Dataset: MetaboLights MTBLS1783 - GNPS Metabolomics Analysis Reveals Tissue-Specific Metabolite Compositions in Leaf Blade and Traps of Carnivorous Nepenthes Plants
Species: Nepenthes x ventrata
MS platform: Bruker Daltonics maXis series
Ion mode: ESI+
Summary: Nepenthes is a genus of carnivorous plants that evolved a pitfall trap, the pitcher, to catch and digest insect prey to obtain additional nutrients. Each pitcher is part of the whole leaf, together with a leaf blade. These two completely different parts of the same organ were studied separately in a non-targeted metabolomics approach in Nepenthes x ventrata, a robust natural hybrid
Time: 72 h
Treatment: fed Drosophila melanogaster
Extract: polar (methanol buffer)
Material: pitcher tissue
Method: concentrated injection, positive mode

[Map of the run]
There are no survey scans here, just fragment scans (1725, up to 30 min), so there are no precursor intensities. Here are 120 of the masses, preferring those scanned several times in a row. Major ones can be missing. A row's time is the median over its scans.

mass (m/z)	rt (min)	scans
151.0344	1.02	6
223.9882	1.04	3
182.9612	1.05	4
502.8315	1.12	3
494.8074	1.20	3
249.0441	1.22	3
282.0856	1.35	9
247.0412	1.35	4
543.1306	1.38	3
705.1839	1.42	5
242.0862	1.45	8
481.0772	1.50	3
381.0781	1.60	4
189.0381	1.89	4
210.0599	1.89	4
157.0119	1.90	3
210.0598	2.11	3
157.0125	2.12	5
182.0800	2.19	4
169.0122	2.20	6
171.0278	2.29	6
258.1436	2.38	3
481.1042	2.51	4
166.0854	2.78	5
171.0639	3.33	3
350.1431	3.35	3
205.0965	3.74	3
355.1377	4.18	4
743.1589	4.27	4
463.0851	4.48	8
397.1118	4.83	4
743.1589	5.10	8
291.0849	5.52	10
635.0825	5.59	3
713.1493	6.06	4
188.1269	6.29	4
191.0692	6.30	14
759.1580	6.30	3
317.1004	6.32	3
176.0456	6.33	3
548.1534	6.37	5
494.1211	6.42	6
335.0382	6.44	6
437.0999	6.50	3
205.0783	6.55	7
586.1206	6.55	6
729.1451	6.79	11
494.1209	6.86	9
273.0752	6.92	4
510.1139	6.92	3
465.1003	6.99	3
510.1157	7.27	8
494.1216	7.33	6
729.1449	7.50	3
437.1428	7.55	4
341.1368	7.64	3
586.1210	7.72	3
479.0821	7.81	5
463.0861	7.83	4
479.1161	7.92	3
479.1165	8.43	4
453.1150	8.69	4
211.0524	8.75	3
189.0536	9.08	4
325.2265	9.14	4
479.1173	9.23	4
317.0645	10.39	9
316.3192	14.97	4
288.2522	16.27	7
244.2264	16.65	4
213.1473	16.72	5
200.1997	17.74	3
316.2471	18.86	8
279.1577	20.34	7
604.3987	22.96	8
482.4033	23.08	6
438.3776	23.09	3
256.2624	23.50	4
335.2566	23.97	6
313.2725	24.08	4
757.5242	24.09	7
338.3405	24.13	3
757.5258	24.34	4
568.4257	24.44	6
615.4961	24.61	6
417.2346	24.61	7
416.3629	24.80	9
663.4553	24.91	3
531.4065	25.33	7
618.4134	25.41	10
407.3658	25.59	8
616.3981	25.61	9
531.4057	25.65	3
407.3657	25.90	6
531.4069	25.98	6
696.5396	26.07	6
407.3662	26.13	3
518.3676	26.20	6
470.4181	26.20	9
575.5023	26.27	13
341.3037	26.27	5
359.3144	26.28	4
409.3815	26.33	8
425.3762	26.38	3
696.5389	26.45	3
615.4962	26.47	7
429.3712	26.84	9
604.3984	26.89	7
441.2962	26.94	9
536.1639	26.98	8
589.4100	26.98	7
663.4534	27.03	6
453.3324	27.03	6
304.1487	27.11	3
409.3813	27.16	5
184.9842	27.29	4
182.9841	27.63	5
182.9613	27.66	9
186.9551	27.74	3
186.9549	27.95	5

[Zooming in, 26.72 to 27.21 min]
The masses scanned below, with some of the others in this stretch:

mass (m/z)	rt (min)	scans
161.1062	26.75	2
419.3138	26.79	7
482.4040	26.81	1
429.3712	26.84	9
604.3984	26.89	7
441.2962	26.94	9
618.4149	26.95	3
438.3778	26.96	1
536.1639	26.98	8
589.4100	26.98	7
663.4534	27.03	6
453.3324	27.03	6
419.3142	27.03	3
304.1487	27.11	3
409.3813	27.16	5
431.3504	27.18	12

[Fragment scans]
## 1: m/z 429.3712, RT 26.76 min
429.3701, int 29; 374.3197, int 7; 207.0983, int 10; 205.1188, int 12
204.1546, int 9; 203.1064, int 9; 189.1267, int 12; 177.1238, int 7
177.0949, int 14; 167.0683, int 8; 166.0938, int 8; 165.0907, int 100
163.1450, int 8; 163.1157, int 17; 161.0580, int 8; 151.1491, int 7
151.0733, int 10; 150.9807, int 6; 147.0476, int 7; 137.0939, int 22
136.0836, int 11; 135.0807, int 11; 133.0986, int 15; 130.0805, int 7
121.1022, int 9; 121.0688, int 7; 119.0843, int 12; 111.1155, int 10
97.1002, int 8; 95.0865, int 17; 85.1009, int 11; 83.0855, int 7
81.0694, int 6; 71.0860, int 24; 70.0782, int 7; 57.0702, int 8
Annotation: Fragment formulas: 165.0907 C10H13O2+, 71.0860 C5H11+. The ion is C29H49O2+. Confidence 0.96.

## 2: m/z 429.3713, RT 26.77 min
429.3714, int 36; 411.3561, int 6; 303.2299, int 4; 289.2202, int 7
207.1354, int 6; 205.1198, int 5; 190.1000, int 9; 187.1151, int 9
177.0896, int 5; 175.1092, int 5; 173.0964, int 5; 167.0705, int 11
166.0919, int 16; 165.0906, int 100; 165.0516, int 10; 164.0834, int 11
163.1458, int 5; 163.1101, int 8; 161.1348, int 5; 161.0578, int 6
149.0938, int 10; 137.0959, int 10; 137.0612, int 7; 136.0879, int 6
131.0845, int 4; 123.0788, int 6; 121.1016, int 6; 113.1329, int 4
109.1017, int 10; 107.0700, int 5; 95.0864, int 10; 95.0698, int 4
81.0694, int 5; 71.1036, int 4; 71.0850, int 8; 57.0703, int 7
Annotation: Assigned ions: 165.0906 C10H13O2+, 137.0959 C9H13O+. The ion is C29H49O2+. Confidence 0.98.

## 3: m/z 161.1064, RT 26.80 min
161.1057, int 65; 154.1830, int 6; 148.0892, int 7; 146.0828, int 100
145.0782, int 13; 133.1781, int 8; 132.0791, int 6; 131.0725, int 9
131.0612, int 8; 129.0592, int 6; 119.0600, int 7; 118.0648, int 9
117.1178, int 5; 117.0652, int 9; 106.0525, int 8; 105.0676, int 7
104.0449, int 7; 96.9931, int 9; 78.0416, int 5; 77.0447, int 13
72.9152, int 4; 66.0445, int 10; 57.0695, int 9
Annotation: Fragments: 118.0648 C8H8N+, 57.0695 C4H9+. Ion C10H13N2+, likely [M+H]+ of C10H12N2; structure open. Confidence 0.90.
Chance of each structure for C10H12N2 [M+H]+: 2,3-dimethyl-1H-indol-5-amine, Cc1[nH]c2ccc(N)cc2c1C 29%; other 71%

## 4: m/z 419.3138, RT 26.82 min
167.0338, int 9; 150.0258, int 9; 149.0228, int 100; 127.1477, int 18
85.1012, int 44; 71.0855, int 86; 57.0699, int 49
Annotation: Peaks explained: 167.0338 C8H7O4+, 149.0228 C8H5O3+, 127.1477 C9H19+, 85.1012 C6H13+, 71.0855 C5H11+, 57.0699 C4H9+. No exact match. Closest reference: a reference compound, CC(CC(=O)OCC=CCO)C1CCC2C3CCC4CC(O)CCC4(C)C3CCC12C ([M+H]+ 433.3312), shifted by -14.0157 (-CH2). So [M+H]+ of C26H42O4. Probably one CH2 fewer (demethylated form or lower homolog); the site is not known. The formula is firmer than the structure.

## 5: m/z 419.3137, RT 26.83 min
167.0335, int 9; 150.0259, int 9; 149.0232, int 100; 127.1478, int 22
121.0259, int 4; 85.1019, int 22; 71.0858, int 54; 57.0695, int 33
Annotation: Peaks explained: 149.0232 C8H5O3+, 71.0858 C5H11+. Formula only (level 4): C26H42O4, [M+H]+.

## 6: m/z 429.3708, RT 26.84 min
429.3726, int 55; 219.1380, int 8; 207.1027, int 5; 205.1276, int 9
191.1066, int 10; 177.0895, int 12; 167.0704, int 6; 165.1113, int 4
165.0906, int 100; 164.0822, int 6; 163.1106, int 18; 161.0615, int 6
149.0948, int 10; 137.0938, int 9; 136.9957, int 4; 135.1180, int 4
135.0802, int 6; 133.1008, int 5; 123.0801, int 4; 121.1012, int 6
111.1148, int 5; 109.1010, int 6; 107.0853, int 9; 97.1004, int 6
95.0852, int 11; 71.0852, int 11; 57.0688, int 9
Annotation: Peaks explained: 165.0906 C10H13O2+, 163.1106 C11H15O+, 71.0852 C5H11+. The ion is C29H49O2+. Confidence 0.97.

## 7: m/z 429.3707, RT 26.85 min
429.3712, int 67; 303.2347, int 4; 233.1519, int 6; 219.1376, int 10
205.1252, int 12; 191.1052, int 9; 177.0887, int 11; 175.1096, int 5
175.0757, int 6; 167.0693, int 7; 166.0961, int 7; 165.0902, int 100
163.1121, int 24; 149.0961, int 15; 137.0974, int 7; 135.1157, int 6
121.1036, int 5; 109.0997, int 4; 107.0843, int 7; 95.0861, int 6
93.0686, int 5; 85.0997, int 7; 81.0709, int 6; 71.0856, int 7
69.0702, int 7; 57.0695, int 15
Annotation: Fragment formulas: 165.0902 C10H13O2+, 163.1121 C11H15O+. The ion is C29H49O2+. Confidence 0.99. Likely class: Prenol lipids.
Chance of each structure: Cc1c(C)c2c(c(C)c1O)C=CC(C)(CCCC(C)CCCC(C)CCCC(C)C)O2 as [M+H]+ 12%; Tocopherylquinone, CC1=C(C)C(=O)C(CCC(C)(O)CCCC(C)CCCC(C)CCCC(C)C)=C(C)C1=O as [M+H-H2O]+ 9%; Cc1c(C)c2c(c(C)c1O)CCC(C)(CCCC(C)CCCC(C)CCCC(C)(C)O)O2 as [M+H-H2O]+ 4%; 13-hydroxy-alpha-tocopherol, Cc1c(C)c2c(c(C)c1O)CCC(C)(CCCC(C)CCCC(C)CCCC(C)CO)O2 as [M+H-H2O]+ 3%; other 72%

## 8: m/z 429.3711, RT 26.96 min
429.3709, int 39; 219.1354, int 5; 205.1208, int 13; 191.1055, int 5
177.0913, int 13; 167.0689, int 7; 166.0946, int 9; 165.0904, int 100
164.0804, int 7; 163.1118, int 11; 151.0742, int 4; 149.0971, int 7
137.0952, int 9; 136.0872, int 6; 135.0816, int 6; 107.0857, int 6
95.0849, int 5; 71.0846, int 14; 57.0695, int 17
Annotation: Peaks explained: 165.0904 C10H13O2+, 57.0695 C4H9+. The ion is C29H49O2+. Confidence 0.98. Likely class: Prenol lipids.
Chance of each structure for C29H48O2 [M+H]+: Cc1c(C)c2c(c(C)c1O)CCC(C)(C=CCC(C)CCCC(C)CCCC(C)C)O2 26%; other 74%

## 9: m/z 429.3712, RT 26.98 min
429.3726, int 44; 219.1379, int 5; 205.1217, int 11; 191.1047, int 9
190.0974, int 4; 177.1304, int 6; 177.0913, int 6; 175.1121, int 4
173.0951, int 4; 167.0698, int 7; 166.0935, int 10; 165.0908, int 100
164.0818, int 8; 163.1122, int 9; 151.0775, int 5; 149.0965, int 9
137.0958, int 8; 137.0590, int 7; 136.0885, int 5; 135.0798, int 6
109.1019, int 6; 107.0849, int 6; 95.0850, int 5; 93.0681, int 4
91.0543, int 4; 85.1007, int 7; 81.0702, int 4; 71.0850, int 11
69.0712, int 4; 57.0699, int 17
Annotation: Fragment formulas: 205.1217 C13H17O2+, 165.0908 C10H13O2+, 71.0850 C5H11+, 57.0699 C4H9+. The ion is C29H49O2+. Confidence 0.98. Likely class: Prenol lipids.
Chance of each structure for C29H48O2 [M+H]+: Cc1c(C)c2c(c(C)c1O)CCC(C)(C=CCC(C)CCCC(C)CCCC(C)C)O2 26%; other 74%

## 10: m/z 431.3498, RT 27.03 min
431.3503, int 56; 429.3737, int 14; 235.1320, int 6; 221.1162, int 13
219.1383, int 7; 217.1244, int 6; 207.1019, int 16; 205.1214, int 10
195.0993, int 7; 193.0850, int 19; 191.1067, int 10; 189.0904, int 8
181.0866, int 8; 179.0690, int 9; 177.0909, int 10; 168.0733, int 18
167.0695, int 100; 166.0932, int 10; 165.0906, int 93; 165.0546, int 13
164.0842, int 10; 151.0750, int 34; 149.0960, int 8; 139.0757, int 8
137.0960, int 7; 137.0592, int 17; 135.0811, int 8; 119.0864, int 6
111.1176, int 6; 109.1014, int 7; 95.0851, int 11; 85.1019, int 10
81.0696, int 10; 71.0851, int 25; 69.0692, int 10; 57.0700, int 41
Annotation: Peaks explained: 193.0850 C11H13O3+, 167.0695 C9H11O3+, 165.0906 C10H13O2+, 151.0750 C9H11O2+, 71.0851 C5H11+, 57.0700 C4H9+. The ion is C28H47O3+. Confidence 0.93.
Chance of each structure for C28H46O3 [M+H]+: CC(=CCC1=C(O)C(C)=C(C)C(=O)C1=O)CCCC(C)CCCC(C)CCCC(C)C 12%; CC1=C(C)C2=C(CCC(C)(CCCC(C)CCCC(C)CCCC(C)C)O2)C(=O)C1=O 3%; Cc1c(O)cc2c(c1C)OC(C)(CCCC(C)CCCC(C)CCCC(C)C)CC2=O 3%; other 82%

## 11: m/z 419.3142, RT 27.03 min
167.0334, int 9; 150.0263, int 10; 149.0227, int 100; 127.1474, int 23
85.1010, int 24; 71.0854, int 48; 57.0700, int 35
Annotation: Assigned ions: 149.0227 C8H5O3+, 71.0854 C5H11+. Tentative: Diisononyl phthalate (C26H42O4, [M+H]+), CC(C)CCCCCCOC(=O)c1ccccc1C(=O)OCCCCCCC(C)C, or a close isomer. Belongs to Benzene and substituted derivatives.

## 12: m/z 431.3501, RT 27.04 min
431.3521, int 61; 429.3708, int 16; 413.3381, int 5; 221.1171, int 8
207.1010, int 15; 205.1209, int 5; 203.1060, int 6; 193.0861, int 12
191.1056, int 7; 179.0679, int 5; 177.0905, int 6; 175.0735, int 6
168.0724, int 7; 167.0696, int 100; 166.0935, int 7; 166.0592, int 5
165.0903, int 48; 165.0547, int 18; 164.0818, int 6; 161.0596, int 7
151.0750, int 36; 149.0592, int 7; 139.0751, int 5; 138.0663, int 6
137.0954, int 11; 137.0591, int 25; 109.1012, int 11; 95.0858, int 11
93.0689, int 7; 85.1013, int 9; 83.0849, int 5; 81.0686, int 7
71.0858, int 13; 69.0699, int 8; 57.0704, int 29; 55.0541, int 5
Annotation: Peaks explained: 167.0696 C9H11O3+, 165.0903 C10H13O2+. The ion is C28H47O3+. Confidence 0.99.

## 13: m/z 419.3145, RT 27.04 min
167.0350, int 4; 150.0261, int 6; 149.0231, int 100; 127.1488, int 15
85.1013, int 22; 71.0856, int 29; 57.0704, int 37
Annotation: Fragments: 149.0231 C8H5O3+, 57.0704 C4H9+. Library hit: Diisononyl phthalate; C26H42O4; [M+H]+; CC(C)CCCCCCOC(=O)c1ccccc1C(=O)OCCCCCCC(C)C. Alternative with the same formula: Maxacalcitol (C=C1C(=CC=C2CCCC3(C)C2CCC3C(C)OCCC(C)(C)O)CC(O)CC1O). Class: Benzene and substituted derivatives.

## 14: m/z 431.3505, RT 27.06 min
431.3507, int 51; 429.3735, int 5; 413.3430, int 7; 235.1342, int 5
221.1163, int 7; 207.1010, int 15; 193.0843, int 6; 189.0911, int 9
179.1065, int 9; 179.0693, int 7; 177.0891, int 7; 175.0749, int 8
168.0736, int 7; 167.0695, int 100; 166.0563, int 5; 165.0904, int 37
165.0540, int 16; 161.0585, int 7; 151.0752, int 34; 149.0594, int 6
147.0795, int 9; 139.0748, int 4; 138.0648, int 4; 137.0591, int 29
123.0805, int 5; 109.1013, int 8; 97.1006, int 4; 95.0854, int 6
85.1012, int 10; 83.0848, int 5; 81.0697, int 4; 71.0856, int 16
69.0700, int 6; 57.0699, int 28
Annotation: Fragment formulas: 167.0695 C9H11O3+, 165.0904 C10H13O2+, 151.0752 C9H11O2+. Best ion formula, uncertain: C28H47O3+. Confidence 0.78.

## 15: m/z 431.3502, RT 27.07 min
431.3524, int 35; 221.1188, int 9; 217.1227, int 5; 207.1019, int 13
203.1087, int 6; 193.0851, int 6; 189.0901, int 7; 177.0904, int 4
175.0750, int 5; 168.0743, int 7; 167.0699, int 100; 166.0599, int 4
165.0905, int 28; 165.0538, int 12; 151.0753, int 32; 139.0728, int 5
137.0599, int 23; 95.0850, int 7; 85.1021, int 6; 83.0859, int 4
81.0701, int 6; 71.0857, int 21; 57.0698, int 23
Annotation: Peaks explained: 167.0699 C9H11O3+, 165.0905 C10H13O2+, 151.0753 C9H11O2+. The ion is C28H47O3+. Confidence 0.99.

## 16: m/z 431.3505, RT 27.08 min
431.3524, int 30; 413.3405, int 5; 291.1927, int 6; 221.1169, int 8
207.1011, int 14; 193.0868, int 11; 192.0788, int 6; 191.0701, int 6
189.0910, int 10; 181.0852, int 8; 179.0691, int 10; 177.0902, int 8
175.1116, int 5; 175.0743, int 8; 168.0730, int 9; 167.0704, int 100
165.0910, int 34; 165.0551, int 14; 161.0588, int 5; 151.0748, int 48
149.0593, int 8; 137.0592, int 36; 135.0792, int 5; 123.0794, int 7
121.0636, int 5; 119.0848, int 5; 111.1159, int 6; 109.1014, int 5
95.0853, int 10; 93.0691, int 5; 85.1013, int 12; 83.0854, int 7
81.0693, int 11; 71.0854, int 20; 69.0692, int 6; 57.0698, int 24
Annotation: Best ion formula, uncertain: C28H47O3+. Confidence 0.78.

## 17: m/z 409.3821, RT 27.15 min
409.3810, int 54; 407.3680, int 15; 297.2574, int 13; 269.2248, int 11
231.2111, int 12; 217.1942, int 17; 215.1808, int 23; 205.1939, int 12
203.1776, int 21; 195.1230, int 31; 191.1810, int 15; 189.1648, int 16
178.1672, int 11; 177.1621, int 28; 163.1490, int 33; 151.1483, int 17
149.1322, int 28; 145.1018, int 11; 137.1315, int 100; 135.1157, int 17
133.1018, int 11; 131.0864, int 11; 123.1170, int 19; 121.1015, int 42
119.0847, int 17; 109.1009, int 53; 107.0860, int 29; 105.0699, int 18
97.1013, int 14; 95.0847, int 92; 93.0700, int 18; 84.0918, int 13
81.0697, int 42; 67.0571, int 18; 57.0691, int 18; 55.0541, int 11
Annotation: Fragment formulas: 137.1315 C10H17+, 95.0847 C7H11+. The ion is C30H49+. Confidence 1.00.

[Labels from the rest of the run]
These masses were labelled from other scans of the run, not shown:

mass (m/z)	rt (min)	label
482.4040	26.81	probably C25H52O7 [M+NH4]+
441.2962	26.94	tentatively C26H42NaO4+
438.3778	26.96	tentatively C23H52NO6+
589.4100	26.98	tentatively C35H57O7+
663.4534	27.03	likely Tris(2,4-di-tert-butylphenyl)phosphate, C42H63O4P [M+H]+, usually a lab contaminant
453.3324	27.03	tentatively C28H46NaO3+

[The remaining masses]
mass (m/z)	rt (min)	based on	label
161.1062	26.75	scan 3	probably C10H12N2 [M+H]+
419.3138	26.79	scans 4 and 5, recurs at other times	probably C26H42O4 [M+H]+ (perhaps background, or a peak's tail)
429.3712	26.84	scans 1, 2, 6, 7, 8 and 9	C29H49O2+
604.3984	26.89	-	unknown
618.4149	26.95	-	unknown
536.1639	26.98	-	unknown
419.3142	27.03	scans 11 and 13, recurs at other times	putatively Diisononyl phthalate or an isomer, C26H42O4 [M+H]+, usually a lab contaminant (perhaps background, or a peak's tail)
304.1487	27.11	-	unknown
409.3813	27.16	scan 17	C30H49+
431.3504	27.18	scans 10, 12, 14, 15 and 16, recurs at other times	C28H47O3+ (perhaps background, or a peak's tail)